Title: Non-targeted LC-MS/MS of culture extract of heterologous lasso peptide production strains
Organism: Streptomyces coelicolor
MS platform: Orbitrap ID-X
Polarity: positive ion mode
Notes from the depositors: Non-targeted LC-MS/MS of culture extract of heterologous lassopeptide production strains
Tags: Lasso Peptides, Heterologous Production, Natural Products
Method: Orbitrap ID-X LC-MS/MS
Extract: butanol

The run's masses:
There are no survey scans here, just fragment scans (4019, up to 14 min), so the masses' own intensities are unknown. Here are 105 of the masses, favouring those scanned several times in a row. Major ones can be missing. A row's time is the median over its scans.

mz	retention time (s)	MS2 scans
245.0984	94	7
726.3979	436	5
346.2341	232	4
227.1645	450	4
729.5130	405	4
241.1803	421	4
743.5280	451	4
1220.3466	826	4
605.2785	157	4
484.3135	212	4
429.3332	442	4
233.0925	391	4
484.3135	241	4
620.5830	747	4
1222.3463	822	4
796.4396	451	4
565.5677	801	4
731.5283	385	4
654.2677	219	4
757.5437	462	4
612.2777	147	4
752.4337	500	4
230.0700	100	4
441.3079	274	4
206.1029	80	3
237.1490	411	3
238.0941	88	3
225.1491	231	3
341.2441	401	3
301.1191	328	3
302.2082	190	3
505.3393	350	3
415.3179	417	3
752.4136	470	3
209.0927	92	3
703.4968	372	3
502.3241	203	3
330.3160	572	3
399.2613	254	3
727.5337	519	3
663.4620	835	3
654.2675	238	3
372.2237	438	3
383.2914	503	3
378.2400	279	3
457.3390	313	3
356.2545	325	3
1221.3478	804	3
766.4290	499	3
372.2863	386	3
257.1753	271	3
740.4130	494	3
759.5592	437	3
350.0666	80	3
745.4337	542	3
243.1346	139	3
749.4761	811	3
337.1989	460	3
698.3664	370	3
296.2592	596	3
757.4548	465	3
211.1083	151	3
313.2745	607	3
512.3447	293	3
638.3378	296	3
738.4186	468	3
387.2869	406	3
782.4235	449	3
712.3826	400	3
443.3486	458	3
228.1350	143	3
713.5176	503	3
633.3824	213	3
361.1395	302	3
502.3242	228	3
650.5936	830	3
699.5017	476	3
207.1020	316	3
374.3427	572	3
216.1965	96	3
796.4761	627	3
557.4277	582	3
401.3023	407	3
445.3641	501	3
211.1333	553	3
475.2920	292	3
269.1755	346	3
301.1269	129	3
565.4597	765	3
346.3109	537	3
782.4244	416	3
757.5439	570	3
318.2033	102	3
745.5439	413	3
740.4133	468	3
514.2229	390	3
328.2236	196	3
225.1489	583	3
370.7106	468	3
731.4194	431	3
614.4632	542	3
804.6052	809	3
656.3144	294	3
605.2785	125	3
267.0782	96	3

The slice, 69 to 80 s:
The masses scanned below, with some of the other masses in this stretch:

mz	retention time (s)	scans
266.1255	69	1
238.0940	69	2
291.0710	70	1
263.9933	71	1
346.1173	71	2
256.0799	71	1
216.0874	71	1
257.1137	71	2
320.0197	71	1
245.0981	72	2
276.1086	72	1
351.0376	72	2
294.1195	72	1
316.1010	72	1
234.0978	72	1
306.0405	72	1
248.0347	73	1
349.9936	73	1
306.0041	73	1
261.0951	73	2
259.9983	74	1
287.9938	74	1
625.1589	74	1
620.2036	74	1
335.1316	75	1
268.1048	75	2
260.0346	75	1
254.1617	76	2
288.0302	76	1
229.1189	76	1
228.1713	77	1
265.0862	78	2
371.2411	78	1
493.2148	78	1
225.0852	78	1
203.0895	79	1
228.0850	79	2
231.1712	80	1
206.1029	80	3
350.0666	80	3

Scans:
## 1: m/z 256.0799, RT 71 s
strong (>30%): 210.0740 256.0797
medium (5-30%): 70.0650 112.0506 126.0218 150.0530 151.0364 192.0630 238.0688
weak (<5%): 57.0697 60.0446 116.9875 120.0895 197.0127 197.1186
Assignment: Ion C9H15NNaO6+, likely [M+Na]+ of C9H15NO6; structure open. This ion alone may not settle the call.
Peaks:
- m/z 57.0697 C4H9+ (loss of C5H6NNaO6)
- m/z 70.0650 C4H8N+ (loss of C5H7NaO6)
- m/z 150.0530 C6H9NNaO2+ (loss of C3H6O4)
- m/z 151.0364 C6H8NaO3+ (loss of C3H7NO3)
- m/z 192.0630 C8H11NNaO3+ (loss of CH2O2 + H2O)
- m/z 210.0740 C8H13NNaO4+ (loss of CH2O2)
- m/z 238.0688 C9H13NNaO5+ (loss of H2O)
- m/z 256.0797 precursor

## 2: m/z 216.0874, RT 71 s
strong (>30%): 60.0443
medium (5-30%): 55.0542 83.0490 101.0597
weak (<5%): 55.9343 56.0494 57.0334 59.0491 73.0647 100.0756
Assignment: Ion formula probably C9H14NO5+.
Peaks:
- m/z 55.0542 C4H7+ (loss of C5H7NO5)
- m/z 60.0443 C2H6NO+ (loss of C7H8O4)
- m/z 83.0490 C5H7O+ (loss of C4H7NO4)
- m/z 101.0597 C5H9O2+ (loss of C4H5NO3)

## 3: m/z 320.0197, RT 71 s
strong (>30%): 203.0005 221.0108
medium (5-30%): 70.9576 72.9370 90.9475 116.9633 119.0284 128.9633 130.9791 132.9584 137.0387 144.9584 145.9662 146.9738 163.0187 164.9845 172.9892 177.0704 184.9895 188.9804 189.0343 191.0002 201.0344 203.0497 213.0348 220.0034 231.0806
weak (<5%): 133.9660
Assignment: Ranked ion formulas (unconfirmed): C9H12N3O6P2+, score 0.16. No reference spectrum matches.

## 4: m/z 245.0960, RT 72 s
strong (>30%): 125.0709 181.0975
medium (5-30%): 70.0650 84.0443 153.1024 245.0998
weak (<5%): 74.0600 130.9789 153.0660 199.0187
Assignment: Ion C10H17N2O3S+, likely [M+H]+ of C10H16N2O3S; structure open.
Chance of each structure for C10H16N2O3S [M+H]+:
- Cyclo(L-Pro-OMet), C[S+]([O-])CCC1NC(=O)C2CCCN2C1=O 49%
- something else 51%
Peaks:
- m/z 70.0650 C4H8N+ (loss of C6H9NO3S)
- m/z 84.0443 C4H6NO+ (loss of C6H11NO2S)
- m/z 125.0709 C6H9N2O+ (loss of C4H8O2S)
- m/z 153.1024 C8H13N2O+ (loss of C2H4O2S)
- m/z 181.0975 C9H13N2O2+ (loss of CH4OS)

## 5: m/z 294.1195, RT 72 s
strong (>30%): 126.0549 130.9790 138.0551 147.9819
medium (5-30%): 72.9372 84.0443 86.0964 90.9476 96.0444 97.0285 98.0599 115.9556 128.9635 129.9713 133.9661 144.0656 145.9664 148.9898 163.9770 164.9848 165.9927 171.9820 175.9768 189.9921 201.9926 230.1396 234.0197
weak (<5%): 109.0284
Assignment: [M+H]+ of C11H19NO8; best candidate, uncertain: N-Acetylmuramic Acid, CC(=O)NC1C(O)OC(CO)C(O)C1OC(C)C(=O)O.
Chance of each structure for C11H19NO8 [M+H]+:
- N-Acetylmuramic Acid, CC(=O)NC1C(O)OC(CO)C(O)C1OC(C)C(=O)O 74%
- 2-Acetamido-4-O-(1-carboxyethyl)-2-deoxyglucose, CC(=O)NC1C(O)OC(CO)C(OC(C)C(=O)O)C1O 3%
- CC(=O)NC(C=O)C(OC(=O)C(C)O)C(O)C(O)CO 3%
- CC(=O)NC1C(O)OC(CO)C(O)C1OCCC(=O)O 3%
- something else 17%
Peaks:
- m/z 84.0443 C4H6NO+
- m/z 86.0964 C5H12N+
- m/z 96.0444 C5H6NO+ (loss of C6H14O7)
- m/z 97.0285 C5H5O2+ (loss of C6H15NO6)
- m/z 98.0599 C5H8NO+ (loss of C6H12O7)
- m/z 109.0284 C6H5O2+
- m/z 126.0549 C6H8NO2+ (loss of C5H12O6)
- m/z 138.0551 C7H8NO2+
- m/z 144.0656 C6H10NO3+ (loss of C5H10O5)

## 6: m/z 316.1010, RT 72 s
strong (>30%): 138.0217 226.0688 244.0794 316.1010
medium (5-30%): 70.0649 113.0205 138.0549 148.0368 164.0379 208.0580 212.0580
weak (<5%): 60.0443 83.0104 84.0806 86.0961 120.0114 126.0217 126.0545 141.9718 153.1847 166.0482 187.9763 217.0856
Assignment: Elutes with scan 5, and together they fit one molecule, C11H19NO8, as [M+H]+ there and [M+Na]+ here. [M+Na]+ of C11H19NO8; best candidate, uncertain: N-Acetylmuramic Acid, CC(=O)NC1C(O)OC(CO)C(O)C1OC(C)C(=O)O.
Chance of each structure for C11H19NO8 [M+Na]+:
- N-Acetylmuramic Acid, CC(=O)NC1C(O)OC(CO)C(O)C1OC(C)C(=O)O 76%
- CC(=O)C(=O)C(N)C(OC(=O)C(C)O)C(O)C(O)CO 3%
- 2-Acetamido-4-O-(1-carboxyethyl)-2-deoxyglucose, CC(=O)NC1C(O)OC(CO)C(OC(C)C(=O)O)C1O 3%
- something else 18%
Peaks:
- m/z 70.0649 C4H8N+
- m/z 84.0806 C5H10N+
- m/z 113.0205 C3H6NaO3+
- m/z 126.0545 C6H8NO2+ (loss of C5H11NaO6)
- m/z 138.0549 C7H8NO2+
- m/z 148.0368 C6H7NNaO2+ (loss of C5H12O6)
- m/z 208.0580 C8H11NNaO4+ (loss of C3H8O4)
- m/z 226.0688 C8H13NNaO5+ (loss of C3H6O3)
- m/z 244.0794 C8H15NNaO6+ (loss of C3H4O2)
- m/z 316.1010 precursor

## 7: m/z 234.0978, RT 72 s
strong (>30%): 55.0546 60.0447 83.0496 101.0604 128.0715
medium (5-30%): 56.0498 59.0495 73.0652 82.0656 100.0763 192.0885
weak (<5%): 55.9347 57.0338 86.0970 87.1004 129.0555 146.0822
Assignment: Elutes with scan 1, and the two masses fit one molecule, C9H15NO6, as [M+Na]+ there and [M+H]+ here. That would make the ion C9H16NO6+.
Peaks:
- m/z 55.0546 C4H7+ (loss of C5H9NO6)
- m/z 56.0498 C3H6N+ (loss of C6H10O6)
- m/z 59.0495 C3H7O+ (loss of C6H9NO5)
- m/z 60.0447 C2H6NO+ (loss of C7H10O5)
- m/z 73.0652 C4H9O+ (loss of C5H7NO5)
- m/z 82.0656 C5H8N+ (loss of C4H8O6)
- m/z 83.0496 C5H7O+ (loss of C4H9NO5)
- m/z 100.0763 C5H10NO+ (loss of C4H6O5)
- m/z 101.0604 C5H9O2+ (loss of C4H7NO4)
- m/z 128.0715 C6H10NO2+ (loss of C3H6O4)
- m/z 129.0555 C6H9O3+ (loss of C3H7NO3)

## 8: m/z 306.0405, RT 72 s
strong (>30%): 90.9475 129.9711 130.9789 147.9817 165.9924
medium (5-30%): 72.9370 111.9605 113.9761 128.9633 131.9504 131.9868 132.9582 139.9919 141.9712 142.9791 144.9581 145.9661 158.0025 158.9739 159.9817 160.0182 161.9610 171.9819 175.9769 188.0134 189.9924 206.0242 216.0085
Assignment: Reads as inorganic or metal-containing ion.

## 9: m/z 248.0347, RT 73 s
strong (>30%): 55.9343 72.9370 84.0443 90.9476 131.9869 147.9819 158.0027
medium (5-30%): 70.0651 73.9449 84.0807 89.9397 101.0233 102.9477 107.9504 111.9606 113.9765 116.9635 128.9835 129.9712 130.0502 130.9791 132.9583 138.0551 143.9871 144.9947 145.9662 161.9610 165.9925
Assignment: Reads as inorganic or metal-containing ion.

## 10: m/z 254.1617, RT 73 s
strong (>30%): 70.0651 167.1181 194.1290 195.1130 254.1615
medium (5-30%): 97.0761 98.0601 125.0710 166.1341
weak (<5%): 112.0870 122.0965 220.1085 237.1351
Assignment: Ion formula C11H20N5O2+; adduct and structure open.
Peaks:
- m/z 70.0651 C4H8N+ (loss of C7H12N4O2)
- m/z 97.0761 C5H9N2+ (loss of C6H11N3O2)
- m/z 98.0601 C5H8NO+ (loss of C6H12N4O)
- m/z 112.0870 C5H10N3+ (loss of C6H10N2O2)
- m/z 125.0710 C6H9N2O+ (loss of C5H11N3O)
- m/z 166.1341 C9H16N3+ (loss of C2H4N2O2)
- m/z 167.1181 C9H15N2O+ (loss of C2H5N3O)
- m/z 194.1290 C10H16N3O+ (loss of CH4N2O)
- m/z 195.1130 C10H15N2O2+ (loss of CH5N3)
- m/z 254.1615 precursor

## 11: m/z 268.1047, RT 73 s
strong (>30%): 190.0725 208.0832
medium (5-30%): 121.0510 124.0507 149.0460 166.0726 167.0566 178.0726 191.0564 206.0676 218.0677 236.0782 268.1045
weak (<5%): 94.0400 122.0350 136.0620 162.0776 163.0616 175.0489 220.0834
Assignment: Ion C10H14N5O4+, likely [M+H]+ of C10H13N5O4; structure open.
Peaks:
- m/z 121.0510 C5H5N4+ (loss of C5H9NO4)
- m/z 124.0507 C5H6N3O+ (loss of C5H8N2O3)
- m/z 149.0460 C6H5N4O+ (loss of C4H9NO3)
- m/z 166.0726 C6H8N5O+ (loss of C4H6O3)
- m/z 167.0566 C6H7N4O2+ (loss of C4H7NO2)
- m/z 178.0726 C7H8N5O+ (loss of C3H6O3)
- m/z 190.0725 C8H8N5O+ (loss of C2H6O3)
- m/z 191.0564 C8H7N4O2+ (loss of C2H7NO2)
- m/z 206.0676 C8H8N5O2+ (loss of C2H6O2)
- m/z 208.0832 C8H10N5O2+ (loss of C2H4O2)
- m/z 218.0677 C9H8N5O2+
- m/z 236.0782 C9H10N5O3+ (loss of CH4O)
- m/z 268.1045 precursor

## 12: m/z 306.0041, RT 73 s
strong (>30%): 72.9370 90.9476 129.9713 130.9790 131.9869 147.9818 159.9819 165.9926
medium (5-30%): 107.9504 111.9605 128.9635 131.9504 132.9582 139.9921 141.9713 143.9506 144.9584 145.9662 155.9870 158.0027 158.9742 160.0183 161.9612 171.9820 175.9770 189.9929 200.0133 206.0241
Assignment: Reads as inorganic or metal-containing ion.

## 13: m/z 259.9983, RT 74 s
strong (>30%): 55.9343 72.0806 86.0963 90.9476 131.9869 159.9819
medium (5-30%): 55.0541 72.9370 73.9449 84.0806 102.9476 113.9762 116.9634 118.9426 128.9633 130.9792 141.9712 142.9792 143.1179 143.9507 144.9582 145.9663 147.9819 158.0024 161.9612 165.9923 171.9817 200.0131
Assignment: Reads as inorganic or metal-containing ion.

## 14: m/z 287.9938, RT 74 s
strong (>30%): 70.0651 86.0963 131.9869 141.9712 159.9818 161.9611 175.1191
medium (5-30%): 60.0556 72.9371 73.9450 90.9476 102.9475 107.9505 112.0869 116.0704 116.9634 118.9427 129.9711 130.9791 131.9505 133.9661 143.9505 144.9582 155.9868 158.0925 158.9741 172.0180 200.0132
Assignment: Reads as inorganic or metal-containing ion.

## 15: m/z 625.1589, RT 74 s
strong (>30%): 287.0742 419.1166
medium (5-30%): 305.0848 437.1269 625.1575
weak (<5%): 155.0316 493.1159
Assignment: Ion C22H34NaO19+, likely [M+Na]+ of C22H34O19; structure open.
Chance of each structure for C22H34O19 [M+Na]+:
- Ribocitrin, O=C(O)CCC(CC(=O)O)(OC1OC(CO)C(OC2OC(CO)C(O)C2OC2OC(CO)C(O)C2O)C1O)C(=O)O 46%
- O=C(O)CCC(CC(=O)O)(OC1OC(CO)C(OC2OC(CO)C(O)C2O)C1OC1OC(CO)C(O)C1O)C(=O)O 18%
- something else 36%
Peaks:
- m/z 287.0742 C10H16NaO8+
- m/z 305.0848 C10H18NaO9+
- m/z 419.1166 C15H24NaO12+
- m/z 437.1269 C15H26NaO13+ (loss of C7H8O6)
- m/z 625.1575 precursor

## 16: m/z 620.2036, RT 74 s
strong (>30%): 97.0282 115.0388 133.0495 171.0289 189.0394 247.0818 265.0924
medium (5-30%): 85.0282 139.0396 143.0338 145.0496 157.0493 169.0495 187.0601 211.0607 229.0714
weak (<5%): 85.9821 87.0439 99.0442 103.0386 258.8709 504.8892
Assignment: Elutes with scan 15, and the two masses fit one molecule, C22H34O19, as [M+Na]+ there and [M+NH4]+ here. So this ion is probably C22H38NO19+.
Chance of each structure for C22H34O19 [M+NH4]+:
- Ribocitrin, O=C(O)CCC(CC(=O)O)(OC1OC(CO)C(OC2OC(CO)C(O)C2OC2OC(CO)C(O)C2O)C1O)C(=O)O 43%
- O=C(O)CCC(CC(=O)O)(OC1OC(CO)C(OC2OC(CO)C(O)C2O)C1OC1OC(CO)C(O)C1O)C(=O)O 11%
- something else 46%
Peaks:
- m/z 85.0282 C4H5O2+
- m/z 97.0282 C5H5O2+
- m/z 115.0388 C5H7O3+
- m/z 133.0495 C5H9O4+
- m/z 139.0396 C7H7O3+
- m/z 143.0338 C6H7O4+
- m/z 145.0496 C6H9O4+
- m/z 157.0493 C7H9O4+
- m/z 169.0495 C8H9O4+
- m/z 171.0289 C7H7O5+
- m/z 187.0601 C8H11O5+
- m/z 189.0394 C7H9O6+
- m/z 211.0607 C10H11O5+
- m/z 229.0714 C10H13O6+
- m/z 247.0818 C10H15O7+
- m/z 265.0924 C10H17O8+

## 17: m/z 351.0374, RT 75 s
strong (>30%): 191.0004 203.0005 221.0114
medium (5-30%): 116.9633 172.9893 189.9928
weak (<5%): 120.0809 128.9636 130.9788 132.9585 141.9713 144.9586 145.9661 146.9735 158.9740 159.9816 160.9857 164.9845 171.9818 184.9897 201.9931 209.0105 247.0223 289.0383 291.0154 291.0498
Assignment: Probably not a sample metabolite as such: iron adduct ion, FeC11H19O9+.

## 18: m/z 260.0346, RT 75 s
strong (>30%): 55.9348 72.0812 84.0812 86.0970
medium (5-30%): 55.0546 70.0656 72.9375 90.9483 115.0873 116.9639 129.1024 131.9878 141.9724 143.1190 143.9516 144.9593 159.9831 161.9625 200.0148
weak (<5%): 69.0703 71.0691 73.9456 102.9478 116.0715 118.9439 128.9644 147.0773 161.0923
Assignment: Low-mass fragments fit 70.0656 C4H8N+, 55.0546 C4H7+. Often a marker: 70.0656 (proline immonium); isomers are possible. Ranked ion formulas (unconfirmed): C6H15NO6PS+, score 0.11. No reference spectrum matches.

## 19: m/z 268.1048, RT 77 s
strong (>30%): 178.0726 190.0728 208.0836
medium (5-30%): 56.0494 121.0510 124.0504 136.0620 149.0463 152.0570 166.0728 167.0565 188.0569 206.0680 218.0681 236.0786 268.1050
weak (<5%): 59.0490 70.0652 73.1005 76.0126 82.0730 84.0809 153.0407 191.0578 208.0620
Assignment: Ion C10H14N5O4+, likely [M+H]+ of C10H13N5O4; structure open.
Peaks:
- m/z 56.0494 C3H6N+
- m/z 59.0490 C3H7O+
- m/z 121.0510 C5H5N4+ (loss of C5H9NO4)
- m/z 124.0504 C5H6N3O+ (loss of C5H8N2O3)
- m/z 136.0620 C5H6N5+ (loss of C5H8O4)
- m/z 149.0463 C6H5N4O+ (loss of C4H9NO3)
- m/z 152.0570 C5H6N5O+ (loss of C5H8O3)
- m/z 166.0728 C6H8N5O+ (loss of C4H6O3)
- m/z 167.0565 C6H7N4O2+ (loss of C4H7NO2)
- m/z 178.0726 C7H8N5O+ (loss of C3H6O3)
- m/z 188.0569 C8H6N5O+
- m/z 190.0728 C8H8N5O+ (loss of C2H6O3)
- m/z 206.0680 C8H8N5O2+ (loss of C2H6O2)
- m/z 208.0836 C8H10N5O2+ (loss of C2H4O2)
- m/z 218.0681 C9H8N5O2+
- m/z 236.0786 C9H10N5O3+ (loss of CH4O)
- m/z 268.1050 precursor

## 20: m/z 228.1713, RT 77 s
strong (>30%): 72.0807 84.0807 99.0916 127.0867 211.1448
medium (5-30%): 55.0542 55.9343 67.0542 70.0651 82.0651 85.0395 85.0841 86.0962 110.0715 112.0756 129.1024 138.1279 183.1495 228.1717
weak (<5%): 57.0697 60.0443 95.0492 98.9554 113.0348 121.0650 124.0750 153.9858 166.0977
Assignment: Ion formula C11H22N3O2+; adduct and structure open.
Chance of each structure for C11H21N3O2 [M+H]+:
- 3-(4-aminobutyl)-6-propan-2-ylpiperazine-2,5-dione, CC(C)C1NC(=O)C(CCCCN)NC1=O (in silico) 10%
- something else 90%
Peaks:
- m/z 55.0542 C4H7+ (loss of C7H15N3O2)
- m/z 60.0443 C2H6NO+ (loss of C9H16N2O)
- m/z 67.0542 C5H7+ (loss of C6H15N3O2)
- m/z 70.0651 C4H8N+ (loss of C7H14N2O2)
- m/z 72.0807 C4H10N+ (loss of C7H12N2O2)
- m/z 82.0651 C5H8N+ (loss of C6H14N2O2)
- m/z 84.0807 C5H10N+ (loss of C6H12N2O2)
- m/z 85.0395 C3H5N2O+ (loss of C8H17NO)
- m/z 86.0962 C5H12N+ (loss of C6H10N2O2)
- m/z 99.0916 C5H11N2+ (loss of C6H11NO2)
- m/z 110.0715 C5H8N3+ (loss of C6H14O2)
- m/z 112.0756 C6H10NO+ (loss of C5H12N2O)
- m/z 113.0348 C4H5N2O2+ (loss of C7H17N)
- m/z 121.0650 C8H9O+
- m/z 127.0867 C6H11N2O+ (loss of C5H11NO)
- m/z 129.1024 C6H13N2O+ (loss of C5H9NO)
- m/z 138.1279 C9H16N+ (loss of C2H6N2O2)
- m/z 166.0977 C8H12N3O+
- m/z 183.1495 C10H19N2O+ (loss of CH3NO)
- m/z 211.1448 C11H19N2O2+ (loss of NH3)
- m/z 228.1717 precursor

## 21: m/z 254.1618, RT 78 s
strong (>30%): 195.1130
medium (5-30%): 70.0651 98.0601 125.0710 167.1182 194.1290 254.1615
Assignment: Ion formula C11H20N5O2+; adduct and structure open.
Peaks:
- m/z 70.0651 C4H8N+ (loss of C7H12N4O2)
- m/z 98.0601 C5H8NO+ (loss of C6H12N4O)
- m/z 125.0710 C6H9N2O+ (loss of C5H11N3O)
- m/z 167.1182 C9H15N2O+ (loss of C2H5N3O)
- m/z 194.1290 C10H16N3O+ (loss of CH4N2O)
- m/z 195.1130 C10H15N2O2+ (loss of CH5N3)
- m/z 254.1615 precursor

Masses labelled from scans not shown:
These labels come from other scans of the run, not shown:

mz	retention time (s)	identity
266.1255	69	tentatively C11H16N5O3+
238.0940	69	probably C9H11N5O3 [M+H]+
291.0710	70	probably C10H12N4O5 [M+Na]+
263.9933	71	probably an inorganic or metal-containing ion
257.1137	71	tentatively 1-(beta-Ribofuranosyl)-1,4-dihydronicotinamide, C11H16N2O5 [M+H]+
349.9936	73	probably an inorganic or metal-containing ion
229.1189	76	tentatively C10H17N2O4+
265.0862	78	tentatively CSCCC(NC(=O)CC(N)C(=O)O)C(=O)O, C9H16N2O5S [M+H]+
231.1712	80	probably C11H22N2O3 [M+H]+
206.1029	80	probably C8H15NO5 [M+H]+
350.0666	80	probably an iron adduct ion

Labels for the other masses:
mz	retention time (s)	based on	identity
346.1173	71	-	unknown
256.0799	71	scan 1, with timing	probably [M+Na]+ of the molecule that gives 234.0978 (C9H15NO6)
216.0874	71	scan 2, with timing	probably [M+H-H2O]+ of the molecule that gives 234.0978 (C9H15NO6)
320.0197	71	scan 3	unknown
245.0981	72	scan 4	probably C10H16N2O3S [M+H]+
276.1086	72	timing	probably [M+H-H2O]+ of the molecule that gives 294.1195 (tentatively N-Acetylmuramic Acid)
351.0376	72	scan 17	probably an iron adduct ion
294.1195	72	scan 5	tentatively N-Acetylmuramic Acid, C11H19NO8 [M+H]+
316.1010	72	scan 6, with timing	probably [M+Na]+ of the molecule that gives 294.1195 (tentatively N-Acetylmuramic Acid)
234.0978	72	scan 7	probably C9H15NO6 [M+H]+
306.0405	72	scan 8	probably an inorganic or metal-containing ion
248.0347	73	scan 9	probably an inorganic or metal-containing ion
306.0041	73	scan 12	probably an inorganic or metal-containing ion
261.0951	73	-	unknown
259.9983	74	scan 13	probably an inorganic or metal-containing ion
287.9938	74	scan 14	probably an inorganic or metal-containing ion
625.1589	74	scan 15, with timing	probably [M+Na]+ of the molecule that gives 620.2036 (C22H34O19)
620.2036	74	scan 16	probably C22H34O19 [M+NH4]+
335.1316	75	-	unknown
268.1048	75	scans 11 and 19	probably C10H13N5O4 [M+H]+
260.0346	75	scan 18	unknown
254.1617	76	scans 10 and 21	C11H20N5O2+
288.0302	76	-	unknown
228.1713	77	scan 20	C11H22N3O2+
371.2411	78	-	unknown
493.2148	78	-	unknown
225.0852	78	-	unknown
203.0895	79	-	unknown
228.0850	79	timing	probably [M+Na]+ of the molecule that gives 206.1029 (C8H15NO5)

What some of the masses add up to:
- At 72 s, 3 masses probably come from one molecule, tentatively N-Acetylmuramic Acid (C11H19NO8): 294.1195 [M+H]+, 316.1010 [M+Na]+ and 276.1086 [M+H-H2O]+.
- At 72 s, 3 masses probably come from one molecule, C9H15NO6: 234.0978 [M+H]+, 256.0799 [M+Na]+ and 216.0874 [M+H-H2O]+.
- At 74 s, 2 masses probably come from one molecule, C22H34O19: 620.2036 [M+NH4]+ and 625.1589 [M+Na]+.
- At 80 s, 2 masses probably come from one molecule, C8H15NO5: 206.1029 [M+H]+ and 228.0850 [M+Na]+.